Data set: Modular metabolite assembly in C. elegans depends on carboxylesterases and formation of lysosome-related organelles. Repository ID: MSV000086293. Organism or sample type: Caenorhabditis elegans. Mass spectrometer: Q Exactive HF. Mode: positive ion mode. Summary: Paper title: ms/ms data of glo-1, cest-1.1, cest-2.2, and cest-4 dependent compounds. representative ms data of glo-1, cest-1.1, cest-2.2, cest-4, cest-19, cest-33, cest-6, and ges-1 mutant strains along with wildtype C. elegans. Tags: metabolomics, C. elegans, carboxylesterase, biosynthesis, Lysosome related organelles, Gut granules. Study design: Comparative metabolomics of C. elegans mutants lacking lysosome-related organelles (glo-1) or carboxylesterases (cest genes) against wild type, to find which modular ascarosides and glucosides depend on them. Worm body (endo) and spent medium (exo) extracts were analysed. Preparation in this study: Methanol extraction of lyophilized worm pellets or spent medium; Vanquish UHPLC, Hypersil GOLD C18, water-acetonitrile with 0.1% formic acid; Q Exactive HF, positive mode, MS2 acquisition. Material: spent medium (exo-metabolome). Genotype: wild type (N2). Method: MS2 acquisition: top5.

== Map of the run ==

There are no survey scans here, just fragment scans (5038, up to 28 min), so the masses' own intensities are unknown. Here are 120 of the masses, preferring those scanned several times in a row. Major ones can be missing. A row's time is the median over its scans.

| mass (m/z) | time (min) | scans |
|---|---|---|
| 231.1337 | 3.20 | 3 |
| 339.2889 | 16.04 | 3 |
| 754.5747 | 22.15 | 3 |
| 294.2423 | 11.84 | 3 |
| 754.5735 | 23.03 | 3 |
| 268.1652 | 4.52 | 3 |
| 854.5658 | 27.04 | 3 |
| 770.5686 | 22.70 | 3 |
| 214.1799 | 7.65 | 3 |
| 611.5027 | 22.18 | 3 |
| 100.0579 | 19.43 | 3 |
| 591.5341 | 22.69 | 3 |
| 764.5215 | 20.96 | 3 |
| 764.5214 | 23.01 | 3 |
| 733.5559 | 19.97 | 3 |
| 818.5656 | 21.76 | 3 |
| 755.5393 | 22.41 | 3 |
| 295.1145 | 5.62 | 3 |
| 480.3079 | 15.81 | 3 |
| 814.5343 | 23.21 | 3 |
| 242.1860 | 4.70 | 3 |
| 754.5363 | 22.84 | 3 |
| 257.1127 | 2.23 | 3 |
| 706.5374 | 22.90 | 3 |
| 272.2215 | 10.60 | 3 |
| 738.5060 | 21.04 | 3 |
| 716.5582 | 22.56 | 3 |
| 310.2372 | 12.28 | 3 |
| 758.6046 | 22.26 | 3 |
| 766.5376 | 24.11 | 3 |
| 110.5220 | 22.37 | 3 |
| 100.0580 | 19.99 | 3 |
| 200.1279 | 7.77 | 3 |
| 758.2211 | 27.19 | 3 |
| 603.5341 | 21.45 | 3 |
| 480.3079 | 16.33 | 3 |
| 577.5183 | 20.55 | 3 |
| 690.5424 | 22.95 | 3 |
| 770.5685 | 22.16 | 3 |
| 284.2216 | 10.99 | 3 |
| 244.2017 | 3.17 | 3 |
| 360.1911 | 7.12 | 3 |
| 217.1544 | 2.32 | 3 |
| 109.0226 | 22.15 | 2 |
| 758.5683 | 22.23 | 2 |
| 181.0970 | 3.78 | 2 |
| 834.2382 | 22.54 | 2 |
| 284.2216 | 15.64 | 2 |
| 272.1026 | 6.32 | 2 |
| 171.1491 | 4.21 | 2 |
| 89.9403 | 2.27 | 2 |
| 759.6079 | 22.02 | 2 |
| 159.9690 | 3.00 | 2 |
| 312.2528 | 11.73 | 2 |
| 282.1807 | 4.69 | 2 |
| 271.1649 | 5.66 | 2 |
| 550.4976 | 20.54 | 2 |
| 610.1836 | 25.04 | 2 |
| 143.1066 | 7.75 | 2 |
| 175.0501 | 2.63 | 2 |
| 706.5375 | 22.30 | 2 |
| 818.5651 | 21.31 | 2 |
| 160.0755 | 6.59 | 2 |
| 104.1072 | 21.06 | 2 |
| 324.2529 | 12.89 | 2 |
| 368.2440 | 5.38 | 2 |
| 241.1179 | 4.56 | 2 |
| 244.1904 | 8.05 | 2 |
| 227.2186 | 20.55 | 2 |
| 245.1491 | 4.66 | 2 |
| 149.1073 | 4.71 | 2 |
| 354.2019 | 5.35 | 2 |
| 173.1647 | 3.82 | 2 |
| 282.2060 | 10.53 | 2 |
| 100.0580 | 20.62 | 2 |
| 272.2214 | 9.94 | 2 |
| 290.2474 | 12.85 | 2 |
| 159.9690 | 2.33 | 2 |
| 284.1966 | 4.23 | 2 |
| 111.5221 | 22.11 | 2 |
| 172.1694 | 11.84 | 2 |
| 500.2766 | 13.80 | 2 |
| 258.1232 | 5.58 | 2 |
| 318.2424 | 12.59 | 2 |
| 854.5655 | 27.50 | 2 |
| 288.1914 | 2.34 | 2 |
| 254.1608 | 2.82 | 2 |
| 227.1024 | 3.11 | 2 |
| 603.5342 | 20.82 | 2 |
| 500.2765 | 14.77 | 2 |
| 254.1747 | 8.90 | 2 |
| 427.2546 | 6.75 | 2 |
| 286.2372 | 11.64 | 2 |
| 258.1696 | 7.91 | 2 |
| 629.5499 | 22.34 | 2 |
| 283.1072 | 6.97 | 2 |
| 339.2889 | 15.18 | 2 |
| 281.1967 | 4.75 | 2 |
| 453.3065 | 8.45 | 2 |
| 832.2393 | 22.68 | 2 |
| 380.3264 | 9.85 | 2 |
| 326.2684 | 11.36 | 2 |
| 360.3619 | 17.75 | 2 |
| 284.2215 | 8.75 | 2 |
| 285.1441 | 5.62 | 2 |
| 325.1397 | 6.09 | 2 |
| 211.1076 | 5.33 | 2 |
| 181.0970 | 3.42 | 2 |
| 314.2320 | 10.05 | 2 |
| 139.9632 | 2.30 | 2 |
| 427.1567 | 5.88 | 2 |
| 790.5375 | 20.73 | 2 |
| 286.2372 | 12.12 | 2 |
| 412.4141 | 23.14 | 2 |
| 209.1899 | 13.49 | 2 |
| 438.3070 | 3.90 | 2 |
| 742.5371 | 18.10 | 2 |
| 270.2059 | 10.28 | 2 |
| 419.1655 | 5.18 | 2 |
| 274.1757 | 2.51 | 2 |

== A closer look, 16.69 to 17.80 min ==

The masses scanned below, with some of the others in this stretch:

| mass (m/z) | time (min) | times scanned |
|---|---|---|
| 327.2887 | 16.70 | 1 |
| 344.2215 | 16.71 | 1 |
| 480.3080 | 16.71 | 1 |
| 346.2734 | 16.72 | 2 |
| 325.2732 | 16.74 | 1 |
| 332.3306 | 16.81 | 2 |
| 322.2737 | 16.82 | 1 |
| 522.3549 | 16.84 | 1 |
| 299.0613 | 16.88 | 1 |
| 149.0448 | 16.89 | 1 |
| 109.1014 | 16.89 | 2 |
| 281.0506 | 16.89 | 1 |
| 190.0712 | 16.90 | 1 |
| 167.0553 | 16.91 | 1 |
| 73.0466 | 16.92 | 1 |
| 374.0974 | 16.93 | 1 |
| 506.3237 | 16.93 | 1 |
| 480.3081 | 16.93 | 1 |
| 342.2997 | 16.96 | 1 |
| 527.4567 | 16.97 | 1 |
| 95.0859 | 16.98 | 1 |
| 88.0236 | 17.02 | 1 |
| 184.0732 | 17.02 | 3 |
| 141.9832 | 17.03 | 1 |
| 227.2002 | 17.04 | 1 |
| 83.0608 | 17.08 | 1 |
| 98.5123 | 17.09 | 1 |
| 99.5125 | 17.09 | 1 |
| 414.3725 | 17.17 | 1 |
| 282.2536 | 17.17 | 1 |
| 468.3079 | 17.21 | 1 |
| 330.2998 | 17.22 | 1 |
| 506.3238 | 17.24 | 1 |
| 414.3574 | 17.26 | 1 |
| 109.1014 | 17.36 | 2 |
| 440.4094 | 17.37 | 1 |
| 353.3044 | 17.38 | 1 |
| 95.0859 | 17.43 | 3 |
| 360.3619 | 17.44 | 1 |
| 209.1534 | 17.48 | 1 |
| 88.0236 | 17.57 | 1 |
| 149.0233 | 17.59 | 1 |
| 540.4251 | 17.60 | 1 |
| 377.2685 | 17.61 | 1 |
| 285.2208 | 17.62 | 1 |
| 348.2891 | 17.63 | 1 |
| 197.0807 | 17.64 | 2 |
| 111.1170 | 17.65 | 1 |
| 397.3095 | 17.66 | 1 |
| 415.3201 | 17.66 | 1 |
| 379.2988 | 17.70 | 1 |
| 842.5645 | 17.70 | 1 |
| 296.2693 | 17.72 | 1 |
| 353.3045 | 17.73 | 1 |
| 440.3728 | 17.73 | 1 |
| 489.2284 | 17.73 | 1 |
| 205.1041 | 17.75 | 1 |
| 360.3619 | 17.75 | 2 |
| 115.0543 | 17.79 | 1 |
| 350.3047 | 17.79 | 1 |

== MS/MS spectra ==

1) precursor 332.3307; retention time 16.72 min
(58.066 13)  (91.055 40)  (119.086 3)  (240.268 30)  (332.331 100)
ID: [M]+ of C23H42N; probably Benzyl-dimethyl-tetradecylammonium, CCCCCCCCCCCCCC[N+](C)(C)Cc1ccccc1 or a near isomer.
Assigned peaks:
332.331 = C23H42N+ precursor
240.268 = C16H34N+ (loss of C7H8)
119.086 = C9H11+
91.055 = C7H7+
58.066 = C3H8N+

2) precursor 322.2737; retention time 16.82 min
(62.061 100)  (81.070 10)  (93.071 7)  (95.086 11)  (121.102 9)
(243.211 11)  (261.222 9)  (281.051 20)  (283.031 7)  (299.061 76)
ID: Fragments are those of a N-acylethanolamine. Mass fits NAE 18:3, C20H35NO2, as [M+H]+.
Assigned peaks:
261.222 = C18H29O+ (loss of C2H7NO)
243.211 = C18H27+
121.102 = C9H13+
95.086 = C7H11+
93.071 = C7H9+
81.070 = C6H9+
62.061 = C2H8NO+

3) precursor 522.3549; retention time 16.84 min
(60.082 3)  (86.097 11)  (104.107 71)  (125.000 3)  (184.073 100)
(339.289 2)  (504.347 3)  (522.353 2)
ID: lysophosphatidylcholine; LPC 18:1; C26H52NO7P; [M+H]+.
Assigned peaks:
522.353 = C26H53NO7P+ precursor
184.073 = C5H15NO4P+
104.107 = C5H14NO+
86.097 = C5H12N+

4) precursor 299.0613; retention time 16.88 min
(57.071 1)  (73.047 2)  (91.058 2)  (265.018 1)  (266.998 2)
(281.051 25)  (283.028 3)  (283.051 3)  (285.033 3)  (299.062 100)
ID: Reads as siloxane background ion.

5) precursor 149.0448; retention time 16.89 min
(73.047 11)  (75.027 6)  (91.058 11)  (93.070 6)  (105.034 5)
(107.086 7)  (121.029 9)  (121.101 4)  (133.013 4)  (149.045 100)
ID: The ion at 75.027 would be the monomer if this is a proton-bound dimer. Formula: undetermined. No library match.

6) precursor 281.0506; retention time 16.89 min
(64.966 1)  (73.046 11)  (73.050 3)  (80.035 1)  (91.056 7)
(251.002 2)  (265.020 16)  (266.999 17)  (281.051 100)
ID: Reads as siloxane background ion.

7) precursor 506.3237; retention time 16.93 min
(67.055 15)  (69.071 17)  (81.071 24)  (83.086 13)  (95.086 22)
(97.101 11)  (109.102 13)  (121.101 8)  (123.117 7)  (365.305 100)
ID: lysophosphatidylethanolamine; LPE 20:2; C25H48NO7P; [M+H]+.
Assigned peaks:
365.305 = C23H41O3+
123.117 = C9H15+
121.101 = C9H13+
109.102 = C8H13+
97.101 = C7H13+
95.086 = C7H11+
83.086 = C6H11+
81.071 = C6H9+
69.071 = C5H9+
67.055 = C5H7+

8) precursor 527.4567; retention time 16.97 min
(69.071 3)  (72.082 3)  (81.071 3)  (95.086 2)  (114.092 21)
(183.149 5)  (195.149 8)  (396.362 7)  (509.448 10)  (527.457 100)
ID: Ion formula probably C34H59N2O2+.
Assigned peaks:
527.457 = C34H59N2O2+ precursor
509.448 = C34H57N2O+ (loss of H2O)
195.149 = C11H19N2O+
183.149 = C10H19N2O+
114.092 = C6H12NO+
95.086 = C7H11+
81.071 = C6H9+
72.082 = C4H10N+
69.071 = C5H9+

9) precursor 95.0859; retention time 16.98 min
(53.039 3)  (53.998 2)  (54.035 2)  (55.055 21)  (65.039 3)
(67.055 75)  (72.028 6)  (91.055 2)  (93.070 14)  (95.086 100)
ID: The ion is C7H11+.
Structure candidates for C7H12O [M+H-H2O]+, most likely first:
2E,4Z-Heptadien-1-ol, CCC=CC=CCO (0.13)
something else (0.87)
Assigned peaks:
95.086 = C7H11+ precursor
67.055 = C5H7+ (loss of C2H4)
65.039 = C5H5+ (loss of C2H6)
55.055 = C4H7+ (loss of C3H4)
53.039 = C4H5+ (loss of C3H6)

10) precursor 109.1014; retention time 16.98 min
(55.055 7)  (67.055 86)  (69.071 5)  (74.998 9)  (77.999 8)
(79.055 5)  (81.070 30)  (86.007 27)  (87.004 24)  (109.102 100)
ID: The ion is C8H13+. Possibly formed in the source.
Assigned peaks:
109.102 = C8H13+ precursor
81.070 = C6H9+ (loss of C2H4)
79.055 = C6H7+ (loss of C2H6)
69.071 = C5H9+ (loss of C3H4)
67.055 = C5H7+ (loss of C3H6)
55.055 = C4H7+ (loss of C4H6)

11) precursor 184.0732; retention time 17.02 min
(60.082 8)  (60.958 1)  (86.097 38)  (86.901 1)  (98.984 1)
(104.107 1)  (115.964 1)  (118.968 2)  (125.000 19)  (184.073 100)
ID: C5H15NO4P, seen as [M]+; assigned to Phosphocholine, C[N+](C)(C)CCOP(=O)([O-])O.
Structure candidates for C5H14NO4P [M]+, most likely first:
Phosphocholine, C[N+](C)(C)CCOP(=O)([O-])O (0.96)
something else (0.04)
Assigned peaks:
184.073 = C5H15NO4P+ precursor
125.000 = C2H6O4P+ (loss of C3H9N)
86.097 = C5H12N+ (loss of H3PO4)
60.082 = C3H10N+ protonated trimethylamine

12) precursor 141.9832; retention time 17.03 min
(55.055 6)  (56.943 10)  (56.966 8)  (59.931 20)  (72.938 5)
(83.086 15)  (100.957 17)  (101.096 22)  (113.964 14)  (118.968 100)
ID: Reads as inorganic or metal-containing ion.

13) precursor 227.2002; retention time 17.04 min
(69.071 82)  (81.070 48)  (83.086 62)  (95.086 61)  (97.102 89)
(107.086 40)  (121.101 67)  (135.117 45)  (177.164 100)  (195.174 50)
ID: The ion is C14H27O2+. Class: Fatty Acyls.
Assigned peaks:
195.174 = C13H23O+ (loss of CH4O)
177.164 = C13H21+
121.101 = C9H13+
107.086 = C8H11+
97.102 = C7H13+
95.086 = C7H11+
83.086 = C6H11+
81.070 = C6H9+
69.071 = C5H9+

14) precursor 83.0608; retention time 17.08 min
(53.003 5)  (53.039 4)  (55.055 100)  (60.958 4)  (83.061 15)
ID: The ion is C4H7N2+.

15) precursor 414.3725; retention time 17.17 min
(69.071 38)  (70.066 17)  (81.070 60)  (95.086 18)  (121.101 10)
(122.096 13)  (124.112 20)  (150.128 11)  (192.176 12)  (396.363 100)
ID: Level 4: C28H47NO | [M+H]+.
Assigned peaks:
396.363 = C28H46N+ (loss of H2O)
192.176 = C13H22N+
150.128 = C10H16N+
124.112 = C8H14N+
122.096 = C8H12N+
121.101 = C9H13+
95.086 = C7H11+
81.070 = C6H9+
70.066 = C4H8N+
69.071 = C5H9+

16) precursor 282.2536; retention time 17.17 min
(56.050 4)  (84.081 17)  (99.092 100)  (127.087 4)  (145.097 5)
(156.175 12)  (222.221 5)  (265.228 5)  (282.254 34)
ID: Ion C16H32N3O+; neutral C16H31N3O, RDBE 3; structure open.
Assigned peaks:
282.254 = C16H32N3O+ precursor
265.228 = C16H29N2O+ (loss of NH3)
156.175 = C10H22N+
127.087 = C6H11N2O+
99.092 = C5H11N2+
84.081 = C5H10N+

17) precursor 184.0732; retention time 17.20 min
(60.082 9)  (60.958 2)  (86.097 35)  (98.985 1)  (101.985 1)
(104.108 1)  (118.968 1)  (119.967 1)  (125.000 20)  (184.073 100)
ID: The ion is C5H15NO4P+. Possibly formed in the source.
Assigned peaks:
184.073 = C5H15NO4P+ precursor
125.000 = C2H6O4P+ (loss of C3H9N)
86.097 = C5H12N+ (loss of H3PO4)
60.082 = C3H10N+

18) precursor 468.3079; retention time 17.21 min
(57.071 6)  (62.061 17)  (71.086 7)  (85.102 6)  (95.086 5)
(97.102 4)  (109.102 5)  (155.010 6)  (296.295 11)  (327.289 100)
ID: LPE 17:0, C22H46NO7P, [M+H]+; lysophosphatidylethanolamine by its class-specific fragments.
Assigned peaks:
327.289 = C20H39O3+
296.295 = C19H38NO+
155.010 = C3H8O5P+
109.102 = C8H13+
95.086 = C7H11+
85.102 = C6H13+
71.086 = C5H11+
62.061 = C2H8NO+
57.071 = C4H9+

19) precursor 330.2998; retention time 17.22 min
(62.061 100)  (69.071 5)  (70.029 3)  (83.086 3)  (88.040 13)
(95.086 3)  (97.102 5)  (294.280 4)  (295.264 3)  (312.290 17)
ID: C19H40NO3+; most likely C19H39NO3 as [M+H]+. No structure assigned.
Structure candidates for C19H39NO3 [M+H]+, most likely first:
CCCCCCCCCCCCCCC(O)CC(=O)NCCO (in silico) (0.13)
something else (0.87)
Assigned peaks:
312.290 = C19H38NO2+ (loss of H2O)
294.280 = C19H36NO+ (loss of 2 H2O)
97.102 = C7H13+
88.040 = C3H6NO2+
69.071 = C5H9+
62.061 = C2H8NO+

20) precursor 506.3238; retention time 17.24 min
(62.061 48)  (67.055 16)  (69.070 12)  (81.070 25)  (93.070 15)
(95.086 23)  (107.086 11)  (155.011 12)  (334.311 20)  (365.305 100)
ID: [M+H]+ of LPE 20:2, C25H48NO7P (rule-based lipid annotation).
Assigned peaks:
334.311 = C22H40NO+
155.011 = C3H8O5P+
107.086 = C8H11+
95.086 = C7H11+
93.070 = C7H9+
81.070 = C6H9+
69.070 = C5H9+
67.055 = C5H7+
62.061 = C2H8NO+

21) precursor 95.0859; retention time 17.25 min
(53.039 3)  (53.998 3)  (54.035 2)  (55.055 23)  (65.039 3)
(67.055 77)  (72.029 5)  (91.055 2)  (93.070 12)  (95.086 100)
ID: The ion is C7H11+.
Structure candidates for C7H12O [M+H-H2O]+, most likely first:
2E,4Z-Heptadien-1-ol, CCC=CC=CCO (0.13)
something else (0.87)
Assigned peaks:
95.086 = C7H11+ precursor
67.055 = C5H7+ (loss of C2H4)
55.055 = C4H7+ (loss of C3H4)

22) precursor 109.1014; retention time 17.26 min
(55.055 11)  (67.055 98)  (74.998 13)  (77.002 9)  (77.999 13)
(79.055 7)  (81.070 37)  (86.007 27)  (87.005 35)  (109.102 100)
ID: The ion is C8H13+.
Assigned peaks:
109.102 = C8H13+ precursor
81.070 = C6H9+ (loss of C2H4)
79.055 = C6H7+ (loss of C2H6)
67.055 = C5H7+ (loss of C3H6)
55.055 = C4H7+ (loss of C4H6)

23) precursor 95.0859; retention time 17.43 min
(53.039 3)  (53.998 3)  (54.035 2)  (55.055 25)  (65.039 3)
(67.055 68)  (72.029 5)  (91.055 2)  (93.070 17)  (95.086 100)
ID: The ion is C7H11+.
Structure candidates for C7H12O [M+H-H2O]+, most likely first:
2E,4Z-Heptadien-1-ol, CCC=CC=CCO (0.13)
something else (0.87)
Assigned peaks:
95.086 = C7H11+ precursor
67.055 = C5H7+ (loss of C2H4)
65.039 = C5H5+ (loss of C2H6)
55.055 = C4H7+ (loss of C3H4)
53.039 = C4H5+ (loss of C3H6)

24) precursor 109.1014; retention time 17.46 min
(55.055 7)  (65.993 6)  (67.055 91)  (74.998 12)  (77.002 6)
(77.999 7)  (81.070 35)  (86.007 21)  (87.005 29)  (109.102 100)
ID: The ion is C8H13+.
Assigned peaks:
109.102 = C8H13+ precursor
81.070 = C6H9+ (loss of C2H4)
67.055 = C5H7+ (loss of C3H6)
55.055 = C4H7+ (loss of C4H6)

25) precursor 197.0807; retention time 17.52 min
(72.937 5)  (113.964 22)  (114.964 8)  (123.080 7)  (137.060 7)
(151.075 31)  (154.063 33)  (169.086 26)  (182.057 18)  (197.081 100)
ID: C10H13O4+; most likely C10H12O4 as [M+H]+. No structure assigned.
Structure candidates for C10H12O4 [M+H]+, most likely first:
4,5-dimethoxy-3,6-dimethylcyclohexa-3,5-diene-1,2-dione, COC1=C(C)C(=O)C(=O)C(C)=C1OC (0.06)
Aurantiogliocladin, COC1=C(OC)C(=O)C(C)=C(C)C1=O (0.06)
something else (0.88)
Assigned peaks:
197.081 = C10H13O4+ precursor
182.057 = C9H10O4+•
169.086 = C9H13O3+ (loss of CO)
154.063 = C8H10O3+•
151.075 = C9H11O2+ (loss of CH2O2)
137.060 = C8H9O2+ (loss of C2H4O2)
123.080 = C8H11O+ (loss of C2H2O3)

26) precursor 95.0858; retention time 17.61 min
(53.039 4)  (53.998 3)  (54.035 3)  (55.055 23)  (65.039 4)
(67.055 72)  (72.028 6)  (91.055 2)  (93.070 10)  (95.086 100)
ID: The ion is C7H11+.
Assigned peaks:
95.086 = C7H11+ precursor
67.055 = C5H7+ (loss of C2H4)
65.039 = C5H5+ (loss of C2H6)
55.055 = C4H7+ (loss of C3H4)
53.039 = C4H5+ (loss of C3H6)

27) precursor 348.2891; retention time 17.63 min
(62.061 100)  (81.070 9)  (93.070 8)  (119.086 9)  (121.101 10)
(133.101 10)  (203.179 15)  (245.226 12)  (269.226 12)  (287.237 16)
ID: NAE 20:4, C22H37NO2, [M+H]+; N-acylethanolamine by its class-specific fragments.
Assigned peaks:
287.237 = C20H31O+ (loss of C2H7NO)
203.179 = C15H23+
133.101 = C10H13+
121.101 = C9H13+
119.086 = C9H11+
93.070 = C7H9+
81.070 = C6H9+
62.061 = C2H8NO+

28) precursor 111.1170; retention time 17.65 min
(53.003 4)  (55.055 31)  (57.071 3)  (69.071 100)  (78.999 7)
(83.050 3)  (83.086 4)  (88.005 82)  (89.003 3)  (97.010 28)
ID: The ion is C8H15+.
Assigned peaks:
83.086 = C6H11+ (loss of C2H4)
69.071 = C5H9+ (loss of C3H6)
55.055 = C4H7+ (loss of C4H8)

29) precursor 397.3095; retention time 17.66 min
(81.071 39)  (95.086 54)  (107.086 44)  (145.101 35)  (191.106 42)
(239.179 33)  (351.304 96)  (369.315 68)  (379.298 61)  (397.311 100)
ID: The ion is C27H41O2+. Class: Steroids and steroid derivatives.
Assigned peaks:
397.311 = C27H41O2+ precursor
191.106 = C12H15O2+
145.101 = C11H13+
107.086 = C8H11+
95.086 = C7H11+
81.071 = C6H9+

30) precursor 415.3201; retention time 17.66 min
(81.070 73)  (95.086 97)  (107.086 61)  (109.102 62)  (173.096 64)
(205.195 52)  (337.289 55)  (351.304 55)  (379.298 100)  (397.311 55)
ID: The ion is C27H43O3+. Class: Steroids and steroid derivatives.
Assigned peaks:
397.311 = C27H41O2+ (loss of H2O)
205.195 = C15H25+
173.096 = C12H13O+
109.102 = C8H13+
107.086 = C8H11+
95.086 = C7H11+
81.070 = C6H9+

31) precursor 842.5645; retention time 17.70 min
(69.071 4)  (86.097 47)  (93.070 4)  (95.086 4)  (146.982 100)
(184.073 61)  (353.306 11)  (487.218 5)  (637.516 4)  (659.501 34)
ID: C47H82NNaO8P+; most likely C47H82NO8P as [M+Na]+. No structure assigned. Class: Glycerophospholipids.
Assigned peaks:
353.306 = C22H41O3+
146.982 = C2H5NaO4P+
93.070 = C7H9+
86.097 = C5H12N+

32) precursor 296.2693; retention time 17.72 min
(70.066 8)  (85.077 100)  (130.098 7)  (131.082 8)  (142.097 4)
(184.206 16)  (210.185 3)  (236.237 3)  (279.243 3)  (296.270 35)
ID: C17H34N3O+ fits the precursor's mass; [M+H]+ of C17H33N3O. Structure not assigned.
Assigned peaks:
296.270 = C17H34N3O+ precursor
184.206 = C12H26N+
130.098 = C5H12N3O+
85.077 = C4H9N2+
70.066 = C4H8N+

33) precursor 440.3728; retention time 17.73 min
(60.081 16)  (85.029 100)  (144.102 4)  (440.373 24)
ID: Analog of CAR 18:2; mass difference +16.0313, +CH4. Formula C26H49NO4, [M+H]+.
Assigned peaks:
440.373 = C26H50NO4+ precursor
144.102 = C7H14NO2+
85.029 = C4H5O2+
60.081 = C3H10N+

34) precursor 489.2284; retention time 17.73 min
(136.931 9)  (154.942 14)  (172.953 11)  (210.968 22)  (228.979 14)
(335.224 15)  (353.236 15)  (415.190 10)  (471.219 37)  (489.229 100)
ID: Neutral losses: H2O to 471.219. Formula: undetermined. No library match.

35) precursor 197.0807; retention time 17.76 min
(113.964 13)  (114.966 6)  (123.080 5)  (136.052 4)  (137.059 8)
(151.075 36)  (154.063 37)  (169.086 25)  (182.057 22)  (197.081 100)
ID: C10H13O4+; most likely C10H12O4 as [M+H]+. No structure assigned.
Structure candidates for C10H12O4 [M+H]+, most likely first:
2,6-dimethoxy-3,5-dimethylcyclohexa-2,5-diene-1,4-dione, COC1=C(C)C(=O)C(C)=C(OC)C1=O (0.07)
Aurantiogliocladin, COC1=C(OC)C(=O)C(C)=C(C)C1=O (0.05)
4,5-dimethoxy-3,6-dimethylcyclohexa-3,5-diene-1,2-dione, COC1=C(C)C(=O)C(=O)C(C)=C1OC (0.04)
something else (0.84)
Assigned peaks:
197.081 = C10H13O4+ precursor
182.057 = C9H10O4+•
169.086 = C9H13O3+ (loss of CO)
154.063 = C8H10O3+•
151.075 = C9H11O2+ (loss of CH2O2)
137.059 = C8H9O2+ (loss of C2H4O2)
136.052 = C8H8O2+•
123.080 = C8H11O+ (loss of C2H2O3)

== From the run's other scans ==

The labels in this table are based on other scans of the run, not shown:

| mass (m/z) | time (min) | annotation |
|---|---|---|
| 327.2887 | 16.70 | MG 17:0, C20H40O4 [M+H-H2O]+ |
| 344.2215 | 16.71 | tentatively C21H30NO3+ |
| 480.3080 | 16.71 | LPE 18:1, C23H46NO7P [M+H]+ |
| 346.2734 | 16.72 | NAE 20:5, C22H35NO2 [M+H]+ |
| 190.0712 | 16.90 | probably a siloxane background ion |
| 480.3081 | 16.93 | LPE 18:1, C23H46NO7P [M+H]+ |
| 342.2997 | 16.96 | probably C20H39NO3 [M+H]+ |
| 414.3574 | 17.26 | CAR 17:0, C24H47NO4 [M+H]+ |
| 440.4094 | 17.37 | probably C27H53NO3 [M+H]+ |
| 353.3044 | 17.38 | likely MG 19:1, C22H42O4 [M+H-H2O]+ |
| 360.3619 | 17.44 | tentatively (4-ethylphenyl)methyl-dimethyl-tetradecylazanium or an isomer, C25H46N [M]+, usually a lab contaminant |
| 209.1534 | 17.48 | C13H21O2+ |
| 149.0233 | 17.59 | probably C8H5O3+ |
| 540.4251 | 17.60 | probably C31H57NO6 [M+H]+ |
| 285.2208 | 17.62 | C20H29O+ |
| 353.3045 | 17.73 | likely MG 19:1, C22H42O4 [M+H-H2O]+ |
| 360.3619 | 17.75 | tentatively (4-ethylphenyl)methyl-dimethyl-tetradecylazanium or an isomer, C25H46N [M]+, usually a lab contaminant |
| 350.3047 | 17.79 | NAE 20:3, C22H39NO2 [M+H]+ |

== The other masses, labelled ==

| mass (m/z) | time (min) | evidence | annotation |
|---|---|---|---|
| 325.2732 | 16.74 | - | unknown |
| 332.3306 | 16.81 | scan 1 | likely Benzyl-dimethyl-tetradecylammonium or an isomer, C23H42N [M]+, usually a lab contaminant |
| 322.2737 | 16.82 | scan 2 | NAE 18:3, C20H35NO2 [M+H]+ |
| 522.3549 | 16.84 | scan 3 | LPC 18:1, C26H52NO7P [M+H]+ |
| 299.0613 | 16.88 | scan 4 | probably a siloxane background ion |
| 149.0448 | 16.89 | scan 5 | unknown |
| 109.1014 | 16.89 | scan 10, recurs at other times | C8H13+ (perhaps background, or a peak's tail) |
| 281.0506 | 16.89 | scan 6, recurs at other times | probably a siloxane background ion (perhaps background, or a peak's tail) |
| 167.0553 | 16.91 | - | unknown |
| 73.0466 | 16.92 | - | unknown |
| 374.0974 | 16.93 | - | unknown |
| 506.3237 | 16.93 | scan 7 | LPE 20:2, C25H48NO7P [M+H]+ |
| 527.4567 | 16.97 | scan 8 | tentatively C34H59N2O2+ |
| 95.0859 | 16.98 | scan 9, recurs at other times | C7H11+ (perhaps background, or a peak's tail) |
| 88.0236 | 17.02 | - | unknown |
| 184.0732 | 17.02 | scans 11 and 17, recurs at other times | Phosphocholine, C5H15NO4P [M]+ (perhaps background, or a peak's tail) |
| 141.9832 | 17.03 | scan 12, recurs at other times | probably an inorganic or metal-containing ion (perhaps background, or a peak's tail) |
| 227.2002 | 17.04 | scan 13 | C14H27O2+ |
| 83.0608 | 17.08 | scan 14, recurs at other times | probably C4H7N2+ (perhaps background, or a peak's tail) |
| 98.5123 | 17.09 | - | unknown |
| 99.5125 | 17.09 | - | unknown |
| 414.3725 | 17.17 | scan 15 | probably C28H47NO [M+H]+ |
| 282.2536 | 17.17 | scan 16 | C16H32N3O+ |
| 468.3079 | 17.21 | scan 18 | LPE 17:0, C22H46NO7P [M+H]+ |
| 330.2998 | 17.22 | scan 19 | probably C19H39NO3 [M+H]+ |
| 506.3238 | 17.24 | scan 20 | LPE 20:2, C25H48NO7P [M+H]+ |
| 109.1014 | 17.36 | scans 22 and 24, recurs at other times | C8H13+ (perhaps background, or a peak's tail) |
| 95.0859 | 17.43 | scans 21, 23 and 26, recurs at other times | C7H11+ (perhaps background, or a peak's tail) |
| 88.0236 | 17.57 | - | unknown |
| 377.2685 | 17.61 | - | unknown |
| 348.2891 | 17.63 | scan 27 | NAE 20:4, C22H37NO2 [M+H]+ |
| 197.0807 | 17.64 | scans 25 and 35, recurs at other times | probably C10H12O4 [M+H]+ (perhaps background, or a peak's tail) |
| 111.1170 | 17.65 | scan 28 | C8H15+ |
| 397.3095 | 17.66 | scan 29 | C27H41O2+ |
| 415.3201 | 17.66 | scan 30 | C27H43O3+ |
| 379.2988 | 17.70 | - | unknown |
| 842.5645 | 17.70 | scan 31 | probably C47H82NO8P [M+Na]+ |
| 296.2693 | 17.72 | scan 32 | probably C17H33N3O [M+H]+ |
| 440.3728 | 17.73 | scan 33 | probably C26H49NO4 [M+H]+ |
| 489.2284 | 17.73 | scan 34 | unknown |
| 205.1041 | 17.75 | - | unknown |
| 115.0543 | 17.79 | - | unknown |